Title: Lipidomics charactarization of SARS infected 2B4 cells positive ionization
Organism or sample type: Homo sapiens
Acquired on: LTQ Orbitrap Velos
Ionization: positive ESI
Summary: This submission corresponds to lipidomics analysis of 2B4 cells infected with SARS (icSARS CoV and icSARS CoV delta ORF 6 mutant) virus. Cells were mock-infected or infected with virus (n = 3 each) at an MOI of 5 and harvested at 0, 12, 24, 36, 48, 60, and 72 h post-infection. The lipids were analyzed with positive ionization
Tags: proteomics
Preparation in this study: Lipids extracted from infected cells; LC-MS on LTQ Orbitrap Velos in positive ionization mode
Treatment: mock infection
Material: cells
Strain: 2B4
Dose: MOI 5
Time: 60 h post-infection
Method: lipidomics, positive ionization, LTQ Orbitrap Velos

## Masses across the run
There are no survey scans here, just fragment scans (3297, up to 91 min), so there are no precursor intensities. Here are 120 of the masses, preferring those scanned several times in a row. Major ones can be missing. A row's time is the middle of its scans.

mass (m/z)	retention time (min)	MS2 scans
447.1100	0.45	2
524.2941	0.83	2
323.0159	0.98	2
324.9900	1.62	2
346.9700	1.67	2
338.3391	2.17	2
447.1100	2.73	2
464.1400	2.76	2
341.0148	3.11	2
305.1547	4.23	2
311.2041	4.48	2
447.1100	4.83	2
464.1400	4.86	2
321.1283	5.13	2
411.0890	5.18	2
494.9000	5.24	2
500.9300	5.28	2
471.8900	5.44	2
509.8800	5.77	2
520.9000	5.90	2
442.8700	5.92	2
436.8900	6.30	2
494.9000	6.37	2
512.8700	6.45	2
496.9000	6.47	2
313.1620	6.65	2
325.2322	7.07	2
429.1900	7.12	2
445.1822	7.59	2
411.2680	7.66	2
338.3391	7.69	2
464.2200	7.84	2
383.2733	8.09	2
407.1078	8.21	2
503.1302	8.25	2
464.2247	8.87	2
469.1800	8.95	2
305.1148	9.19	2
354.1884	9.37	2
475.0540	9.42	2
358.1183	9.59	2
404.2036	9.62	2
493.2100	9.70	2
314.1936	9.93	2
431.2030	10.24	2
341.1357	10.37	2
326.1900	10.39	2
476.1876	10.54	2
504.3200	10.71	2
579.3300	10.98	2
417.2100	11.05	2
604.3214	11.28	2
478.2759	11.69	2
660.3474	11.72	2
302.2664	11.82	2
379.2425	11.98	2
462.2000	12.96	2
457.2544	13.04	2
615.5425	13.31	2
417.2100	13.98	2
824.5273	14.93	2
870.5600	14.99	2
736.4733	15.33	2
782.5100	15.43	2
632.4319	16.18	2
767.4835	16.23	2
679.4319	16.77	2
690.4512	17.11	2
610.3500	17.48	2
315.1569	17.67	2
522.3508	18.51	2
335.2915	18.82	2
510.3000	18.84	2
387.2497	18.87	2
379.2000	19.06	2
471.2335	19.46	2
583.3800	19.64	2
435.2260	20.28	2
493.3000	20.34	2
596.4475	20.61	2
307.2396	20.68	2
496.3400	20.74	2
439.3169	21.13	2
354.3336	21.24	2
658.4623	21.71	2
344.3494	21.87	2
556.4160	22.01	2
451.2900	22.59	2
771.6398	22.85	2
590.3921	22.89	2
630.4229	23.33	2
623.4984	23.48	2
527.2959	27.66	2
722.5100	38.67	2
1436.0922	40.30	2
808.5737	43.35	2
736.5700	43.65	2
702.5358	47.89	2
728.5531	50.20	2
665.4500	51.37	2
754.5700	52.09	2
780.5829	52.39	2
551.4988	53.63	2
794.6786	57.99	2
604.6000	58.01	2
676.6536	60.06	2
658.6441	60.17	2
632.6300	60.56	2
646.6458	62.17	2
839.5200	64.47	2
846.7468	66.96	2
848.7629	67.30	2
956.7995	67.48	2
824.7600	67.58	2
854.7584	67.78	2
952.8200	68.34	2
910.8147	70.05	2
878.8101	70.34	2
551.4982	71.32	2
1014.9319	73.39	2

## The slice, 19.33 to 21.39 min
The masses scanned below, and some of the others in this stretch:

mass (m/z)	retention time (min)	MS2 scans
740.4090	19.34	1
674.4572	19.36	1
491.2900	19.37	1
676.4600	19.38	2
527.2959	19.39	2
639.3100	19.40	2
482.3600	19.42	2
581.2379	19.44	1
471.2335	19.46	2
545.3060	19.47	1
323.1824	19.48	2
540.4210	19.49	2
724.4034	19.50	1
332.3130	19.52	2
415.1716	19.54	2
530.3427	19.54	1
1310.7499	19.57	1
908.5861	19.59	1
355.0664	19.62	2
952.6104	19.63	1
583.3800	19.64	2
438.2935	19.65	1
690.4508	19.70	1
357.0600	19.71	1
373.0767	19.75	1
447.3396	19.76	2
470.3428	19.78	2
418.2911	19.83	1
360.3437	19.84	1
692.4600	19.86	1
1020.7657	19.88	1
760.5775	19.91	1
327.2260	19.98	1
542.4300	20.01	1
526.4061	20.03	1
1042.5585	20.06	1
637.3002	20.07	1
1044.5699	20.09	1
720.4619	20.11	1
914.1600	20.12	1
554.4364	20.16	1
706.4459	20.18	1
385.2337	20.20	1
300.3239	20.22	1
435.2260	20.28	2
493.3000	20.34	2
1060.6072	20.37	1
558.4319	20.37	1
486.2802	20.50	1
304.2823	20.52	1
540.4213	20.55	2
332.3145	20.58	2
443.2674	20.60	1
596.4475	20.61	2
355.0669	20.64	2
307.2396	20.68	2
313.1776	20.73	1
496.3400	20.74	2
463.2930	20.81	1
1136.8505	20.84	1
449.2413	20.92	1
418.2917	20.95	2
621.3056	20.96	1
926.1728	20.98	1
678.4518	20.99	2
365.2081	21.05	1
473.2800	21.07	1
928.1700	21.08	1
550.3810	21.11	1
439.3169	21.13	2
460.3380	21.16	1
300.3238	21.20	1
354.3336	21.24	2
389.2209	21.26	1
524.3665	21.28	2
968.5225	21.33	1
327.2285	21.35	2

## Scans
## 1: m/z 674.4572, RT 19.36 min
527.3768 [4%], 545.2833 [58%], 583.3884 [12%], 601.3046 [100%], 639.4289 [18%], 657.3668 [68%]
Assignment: Best ion formula, uncertain: C39H64NO8+. A better scan would help confirm this. Some main peaks are unassigned, so the spectrum may be mixed.

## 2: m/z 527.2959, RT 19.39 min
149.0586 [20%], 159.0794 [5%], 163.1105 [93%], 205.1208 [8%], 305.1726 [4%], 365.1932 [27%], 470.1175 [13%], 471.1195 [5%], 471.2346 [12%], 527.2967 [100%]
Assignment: C31H43O7+; most likely C31H42O7 as [M+H]+. No structure assigned.
Assigned peaks:
  527.2967 C31H43O7+ precursor
  471.2346 C27H35O7+ (loss of C4H8)
  365.1932 C20H29O6+
  305.1726 C18H25O4+
  205.1208 C13H17O2+
  163.1105 C11H15O+
  159.0794 C11H11O+
  149.0586 C9H9O2+
Ranked candidates:
  CC(C)(C)c1cc(CCC(=O)OCC2(COC(=O)CCc3ccc(O)c(C(C)(C)C)c3)COC2)ccc1O as [M+H]+ (in silico) 0.17
  CC(C)(C)c1cc(CCC(=O)OCC(CO)(CO)COC(=O)CCc2ccc(O)c(C(C)(C)C)c2)ccc1O as [M+H-H2O]+ 0.10
  something else 0.73

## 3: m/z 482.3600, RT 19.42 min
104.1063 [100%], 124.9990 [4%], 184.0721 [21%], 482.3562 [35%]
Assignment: By mass alone: 104.1063 C5H14NO+. Often a marker: 104.1063 (choline); isomers are possible. Formula candidates: C31H48NO3+ 0.16. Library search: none.

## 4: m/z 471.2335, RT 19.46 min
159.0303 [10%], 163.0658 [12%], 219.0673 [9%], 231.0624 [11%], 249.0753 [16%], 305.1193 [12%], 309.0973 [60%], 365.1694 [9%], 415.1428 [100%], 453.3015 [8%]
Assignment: The ion is C27H35O7+. A better scan would help confirm this. Some main peaks are unassigned, so the spectrum may be mixed.

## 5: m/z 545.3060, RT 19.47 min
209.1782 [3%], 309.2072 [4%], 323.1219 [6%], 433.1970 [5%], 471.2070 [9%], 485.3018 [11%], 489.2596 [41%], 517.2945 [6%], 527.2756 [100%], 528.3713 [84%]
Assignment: Best ion formula, uncertain: C31H45O8+. This ion alone may not settle the call. Some main peaks are unassigned, so the spectrum may be mixed.

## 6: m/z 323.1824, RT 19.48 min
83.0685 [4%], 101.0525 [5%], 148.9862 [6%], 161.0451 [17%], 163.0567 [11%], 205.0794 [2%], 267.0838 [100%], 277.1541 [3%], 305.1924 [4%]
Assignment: Best ion formula, uncertain: C18H27O5+. A better scan would help confirm this. Some main peaks are unassigned, so the spectrum may be mixed.

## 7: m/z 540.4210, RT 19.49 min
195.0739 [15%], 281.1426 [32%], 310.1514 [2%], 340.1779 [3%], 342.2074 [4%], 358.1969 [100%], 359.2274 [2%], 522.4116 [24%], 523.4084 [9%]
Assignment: Best ion formula, uncertain: C31H58NO6+. A better scan would help confirm this.

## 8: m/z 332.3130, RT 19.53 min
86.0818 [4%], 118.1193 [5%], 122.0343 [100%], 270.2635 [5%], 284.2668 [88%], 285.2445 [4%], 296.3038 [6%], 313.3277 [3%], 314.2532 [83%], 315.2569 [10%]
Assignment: Best ion formula, uncertain: C19H42NO3+. A better scan would help confirm this.

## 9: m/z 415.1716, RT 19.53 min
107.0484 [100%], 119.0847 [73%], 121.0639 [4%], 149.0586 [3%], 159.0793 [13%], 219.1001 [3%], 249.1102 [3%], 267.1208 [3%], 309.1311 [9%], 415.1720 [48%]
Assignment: The ion is C23H27O7+. A better scan would help confirm this.
Assigned peaks:
  415.1720 C23H27O7+ precursor
  309.1311 C16H21O6+
  159.0793 C11H11O+
  121.0639 C8H9O+
  119.0847 C9H11+
  107.0484 C7H7O+

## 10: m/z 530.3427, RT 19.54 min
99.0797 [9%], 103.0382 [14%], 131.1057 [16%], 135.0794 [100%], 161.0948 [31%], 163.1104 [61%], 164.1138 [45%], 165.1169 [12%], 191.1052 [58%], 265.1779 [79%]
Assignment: By mass alone: 163.1104 C11H15O+, 135.0794 C9H11O+, 131.1057 C7H15O2+, 103.0382 C4H7O3+, 99.0797 C6H11O+. No confident formula. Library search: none.

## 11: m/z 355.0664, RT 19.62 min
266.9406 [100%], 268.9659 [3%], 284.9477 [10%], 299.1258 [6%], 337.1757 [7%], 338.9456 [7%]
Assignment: Reads as siloxane background ion. A better scan would help confirm this.

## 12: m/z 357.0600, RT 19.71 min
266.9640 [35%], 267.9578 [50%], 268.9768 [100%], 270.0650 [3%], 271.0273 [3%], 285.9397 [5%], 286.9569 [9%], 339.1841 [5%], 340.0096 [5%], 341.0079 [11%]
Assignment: Reads as inorganic or metal-containing ion. A better scan would help confirm this.

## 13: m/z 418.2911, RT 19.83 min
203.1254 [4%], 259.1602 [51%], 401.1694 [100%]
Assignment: Best ion formula, uncertain: C25H40NO4+. A better scan would help confirm this. Some main peaks are unassigned, so the spectrum may be mixed.

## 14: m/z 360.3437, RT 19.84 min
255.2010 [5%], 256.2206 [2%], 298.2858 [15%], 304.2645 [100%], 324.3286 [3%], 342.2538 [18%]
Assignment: Best ion formula, uncertain: C21H46NO3+. A better scan would help confirm this. Some main peaks are unassigned, so the spectrum may be mixed.

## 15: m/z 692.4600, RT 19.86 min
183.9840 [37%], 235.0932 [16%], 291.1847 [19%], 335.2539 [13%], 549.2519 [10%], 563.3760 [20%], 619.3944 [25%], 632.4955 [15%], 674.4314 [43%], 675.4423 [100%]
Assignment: Best ion formula, uncertain: C41H62N3O6+. A better scan would help confirm this.

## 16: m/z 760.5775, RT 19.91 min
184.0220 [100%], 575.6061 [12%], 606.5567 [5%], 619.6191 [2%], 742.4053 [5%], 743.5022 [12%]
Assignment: Tentatively the lipid PC 34:1 (C42H83NO8P, [M]+).
Assigned peaks:
  184.0220 C7H6NO5+

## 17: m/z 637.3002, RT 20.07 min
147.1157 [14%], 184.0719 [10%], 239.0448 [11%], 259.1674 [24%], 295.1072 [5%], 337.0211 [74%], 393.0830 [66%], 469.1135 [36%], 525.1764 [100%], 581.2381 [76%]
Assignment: C33H51O8P2+; most likely C33H50O8P2 as [M+H]+. No structure assigned.
Assigned peaks:
  581.2381 C29H43O8P2+ (loss of C4H8)
  525.1764 C25H35O8P2+
  469.1135 C21H27O8P2+
  393.0830 C15H23O8P2+
  337.0211 C11H15O8P2+
  295.1072 C15H20O4P+
  259.1674 C17H23O2+
  239.0448 C11H12O4P+
  147.1157 C11H15+
Ranked candidates for C33H50O8P2 [M+H]+:
  CC(C)(C)c1ccc(OP2(=O)OCC3(CO2)COP(=O)(Oc2ccc(C(C)(C)C)cc2C(C)(C)C)OC3)c(C(C)(C)C)c1 0.57
  something else 0.43

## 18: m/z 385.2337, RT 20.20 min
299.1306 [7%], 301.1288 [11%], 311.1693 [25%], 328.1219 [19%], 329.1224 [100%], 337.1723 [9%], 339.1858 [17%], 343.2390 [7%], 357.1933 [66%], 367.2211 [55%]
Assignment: Best ion formula, uncertain: C24H33O4+. A better scan would help confirm this. Some main peaks are unassigned, so the spectrum may be mixed.

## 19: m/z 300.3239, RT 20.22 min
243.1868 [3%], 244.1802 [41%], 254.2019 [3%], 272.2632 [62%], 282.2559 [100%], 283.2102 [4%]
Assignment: Best ion formula, uncertain: C19H42NO+. A better scan would help confirm this.

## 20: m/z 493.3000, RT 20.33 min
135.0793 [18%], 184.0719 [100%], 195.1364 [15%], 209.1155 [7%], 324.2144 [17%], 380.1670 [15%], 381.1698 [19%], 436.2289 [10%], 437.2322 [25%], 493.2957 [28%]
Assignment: By mass alone: 135.0793 C9H11O+. Formula candidates: C23H46N2O7P+ 0.14. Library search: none.

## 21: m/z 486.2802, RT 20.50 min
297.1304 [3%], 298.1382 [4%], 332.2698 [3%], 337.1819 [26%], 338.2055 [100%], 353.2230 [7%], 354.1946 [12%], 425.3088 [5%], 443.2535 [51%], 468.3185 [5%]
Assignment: Best ion formula, uncertain: C28H40NO6+. A better scan would help confirm this.
Assigned peaks:
  354.1946 C26H26O+•
  353.2230 C27H29+
  338.2055 C19H30O5+•

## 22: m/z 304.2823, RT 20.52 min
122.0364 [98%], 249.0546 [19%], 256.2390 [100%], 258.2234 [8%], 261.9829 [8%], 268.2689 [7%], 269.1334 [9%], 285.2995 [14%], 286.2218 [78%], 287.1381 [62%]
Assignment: Best ion formula, uncertain: C17H38NO3+. A better scan would help confirm this.

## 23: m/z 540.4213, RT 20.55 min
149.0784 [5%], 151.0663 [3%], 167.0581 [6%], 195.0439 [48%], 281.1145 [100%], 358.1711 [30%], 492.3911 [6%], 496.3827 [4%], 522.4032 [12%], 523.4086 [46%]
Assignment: Best ion formula, uncertain: C31H58NO6+.

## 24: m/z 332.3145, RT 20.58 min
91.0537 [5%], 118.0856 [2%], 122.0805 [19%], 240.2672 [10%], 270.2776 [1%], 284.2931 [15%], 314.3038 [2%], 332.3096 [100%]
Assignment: Losses from the precursor: H2O to 314.3038. By mass alone: 122.0805 C4H12NO3+, 118.0856 C5H12NO2+, 91.0537 C7H7+. Often a marker: 91.0537 (benzyl or tropylium); isomers are possible. No confident formula. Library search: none.

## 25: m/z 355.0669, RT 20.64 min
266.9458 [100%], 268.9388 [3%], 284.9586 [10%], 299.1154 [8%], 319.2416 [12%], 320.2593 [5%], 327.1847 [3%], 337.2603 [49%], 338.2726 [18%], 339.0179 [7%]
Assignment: Reads as siloxane background ion. A better scan would help confirm this.

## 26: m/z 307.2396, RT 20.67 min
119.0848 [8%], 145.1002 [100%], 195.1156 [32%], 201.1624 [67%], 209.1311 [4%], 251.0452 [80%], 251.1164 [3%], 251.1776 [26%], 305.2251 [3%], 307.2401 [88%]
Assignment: Losses from the precursor: C4H8 to 251.1776. By mass alone: 145.1002 C11H13+, 119.0848 C9H11+. No confident formula. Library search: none.

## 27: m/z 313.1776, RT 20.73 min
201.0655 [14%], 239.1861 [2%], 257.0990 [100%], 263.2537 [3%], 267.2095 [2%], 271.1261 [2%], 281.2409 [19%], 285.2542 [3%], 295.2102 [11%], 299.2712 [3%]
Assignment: Best ion formula, uncertain: C20H25O3+. A better scan would help confirm this. Some main peaks are unassigned, so the spectrum may be mixed.

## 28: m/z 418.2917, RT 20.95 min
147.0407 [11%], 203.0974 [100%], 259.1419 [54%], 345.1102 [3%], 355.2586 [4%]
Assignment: The ion is C25H40NO4+. A better scan would help confirm this. Some main peaks are unassigned, so the spectrum may be mixed.

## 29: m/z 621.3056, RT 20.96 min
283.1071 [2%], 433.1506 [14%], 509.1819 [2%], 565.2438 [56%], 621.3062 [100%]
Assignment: Losses from the precursor: C4H8 to 565.2438. Formula candidates: C33H51O7P2+ 0.43. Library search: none.

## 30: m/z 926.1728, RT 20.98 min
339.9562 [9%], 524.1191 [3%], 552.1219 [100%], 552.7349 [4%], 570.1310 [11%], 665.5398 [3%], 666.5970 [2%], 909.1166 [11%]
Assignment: Best ion formula, uncertain: C28H47N7O20P3S+.

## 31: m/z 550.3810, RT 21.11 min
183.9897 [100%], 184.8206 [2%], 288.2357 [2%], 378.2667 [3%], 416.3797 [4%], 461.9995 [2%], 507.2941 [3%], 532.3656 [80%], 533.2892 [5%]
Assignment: Best ion formula, uncertain: C28H57NO7P+. A better scan would help confirm this.
Assigned peaks:
  183.9897 C7H5O4P+•

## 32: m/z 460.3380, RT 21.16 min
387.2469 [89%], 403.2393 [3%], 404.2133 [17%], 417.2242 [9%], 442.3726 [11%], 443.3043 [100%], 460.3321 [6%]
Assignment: Best ion formula, uncertain: C28H46NO4+. A better scan would help confirm this. Some main peaks are unassigned, so the spectrum may be mixed.

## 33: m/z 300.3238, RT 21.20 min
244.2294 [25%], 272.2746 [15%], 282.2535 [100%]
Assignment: The ion is C19H42NO+. A better scan would help confirm this. Some main peaks are unassigned, so the spectrum may be mixed.

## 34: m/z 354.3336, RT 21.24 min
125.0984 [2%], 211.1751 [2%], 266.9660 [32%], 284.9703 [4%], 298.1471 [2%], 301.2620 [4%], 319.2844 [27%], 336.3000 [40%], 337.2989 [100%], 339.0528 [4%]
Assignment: Best ion formula, uncertain: C22H44NO2+.

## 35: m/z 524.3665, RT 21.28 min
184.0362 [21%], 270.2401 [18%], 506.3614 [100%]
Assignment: Best ion formula, uncertain: C26H55NO7P+.

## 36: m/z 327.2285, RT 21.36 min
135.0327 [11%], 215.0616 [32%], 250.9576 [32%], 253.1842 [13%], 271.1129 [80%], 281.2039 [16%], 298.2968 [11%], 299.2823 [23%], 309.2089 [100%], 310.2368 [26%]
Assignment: The ion is C22H31O2+. A better scan would help confirm this. Some main peaks are unassigned, so the spectrum may be mixed.

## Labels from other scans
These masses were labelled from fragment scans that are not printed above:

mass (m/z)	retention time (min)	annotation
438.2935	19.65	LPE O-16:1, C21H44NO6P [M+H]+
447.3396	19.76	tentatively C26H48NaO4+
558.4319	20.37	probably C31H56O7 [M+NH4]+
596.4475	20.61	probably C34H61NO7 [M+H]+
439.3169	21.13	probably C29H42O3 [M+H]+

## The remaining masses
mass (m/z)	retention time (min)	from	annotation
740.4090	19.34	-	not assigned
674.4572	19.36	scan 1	tentatively C39H64NO8+ (the spectrum may be mixed)
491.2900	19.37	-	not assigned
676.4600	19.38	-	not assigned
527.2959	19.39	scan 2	probably C31H42O7 [M+H]+
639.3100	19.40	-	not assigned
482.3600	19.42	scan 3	not assigned
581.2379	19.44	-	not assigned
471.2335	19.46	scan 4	probably C27H35O7+ (the spectrum may be mixed)
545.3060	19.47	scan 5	tentatively C31H45O8+ (the spectrum may be mixed)
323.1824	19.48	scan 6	tentatively C18H27O5+ (the spectrum may be mixed)
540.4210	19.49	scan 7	tentatively C31H58NO6+
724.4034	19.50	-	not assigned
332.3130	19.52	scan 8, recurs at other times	tentatively C19H42NO3+ (perhaps background, or a peak's tail)
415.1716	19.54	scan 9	probably C23H27O7+
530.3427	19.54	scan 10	not assigned
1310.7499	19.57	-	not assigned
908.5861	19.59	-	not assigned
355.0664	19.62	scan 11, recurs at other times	probably a siloxane background ion (perhaps background, or a peak's tail)
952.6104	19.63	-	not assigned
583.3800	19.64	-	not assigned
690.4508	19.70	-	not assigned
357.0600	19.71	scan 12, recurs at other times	probably an inorganic or metal-containing ion (perhaps background, or a peak's tail)
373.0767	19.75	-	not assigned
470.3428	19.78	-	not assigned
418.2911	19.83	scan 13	tentatively C25H40NO4+ (the spectrum may be mixed)
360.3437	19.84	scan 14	tentatively C21H46NO3+ (the spectrum may be mixed)
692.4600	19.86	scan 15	tentatively C41H62N3O6+
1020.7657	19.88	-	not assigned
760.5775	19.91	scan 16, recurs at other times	tentatively PC 34:1, C42H83NO8P [M]+ (perhaps background, or a peak's tail)
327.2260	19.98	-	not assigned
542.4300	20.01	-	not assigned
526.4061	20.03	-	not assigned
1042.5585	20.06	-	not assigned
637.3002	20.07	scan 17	probably C33H50O8P2 [M+H]+
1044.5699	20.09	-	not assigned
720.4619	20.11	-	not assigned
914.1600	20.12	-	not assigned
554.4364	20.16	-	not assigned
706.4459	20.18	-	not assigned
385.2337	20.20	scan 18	tentatively C24H33O4+ (the spectrum may be mixed)
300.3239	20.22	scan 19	tentatively C19H42NO+
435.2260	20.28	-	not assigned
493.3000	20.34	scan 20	not assigned
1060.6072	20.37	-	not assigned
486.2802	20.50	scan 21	tentatively C28H40NO6+
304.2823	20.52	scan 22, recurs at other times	tentatively C17H38NO3+ (perhaps background, or a peak's tail)
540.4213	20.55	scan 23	tentatively C31H58NO6+
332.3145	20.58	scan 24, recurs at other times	not assigned (perhaps background, or a peak's tail)
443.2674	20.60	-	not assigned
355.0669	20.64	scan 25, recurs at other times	probably a siloxane background ion (perhaps background, or a peak's tail)
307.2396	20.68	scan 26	not assigned
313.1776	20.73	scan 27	tentatively C20H25O3+ (the spectrum may be mixed)
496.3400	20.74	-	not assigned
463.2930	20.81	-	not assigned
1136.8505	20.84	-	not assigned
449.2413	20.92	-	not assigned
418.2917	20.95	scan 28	probably C25H40NO4+ (the spectrum may be mixed)
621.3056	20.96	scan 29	not assigned
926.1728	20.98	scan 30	tentatively C28H47N7O20P3S+
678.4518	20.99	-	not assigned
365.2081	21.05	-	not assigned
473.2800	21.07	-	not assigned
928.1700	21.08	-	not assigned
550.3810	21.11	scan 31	tentatively C28H57NO7P+
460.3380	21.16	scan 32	tentatively C28H46NO4+ (the spectrum may be mixed)
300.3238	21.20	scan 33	probably C19H42NO+ (the spectrum may be mixed)
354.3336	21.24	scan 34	tentatively C22H44NO2+
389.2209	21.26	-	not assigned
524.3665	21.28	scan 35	tentatively C26H55NO7P+
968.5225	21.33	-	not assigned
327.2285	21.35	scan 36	probably C22H31O2+ (the spectrum may be mixed)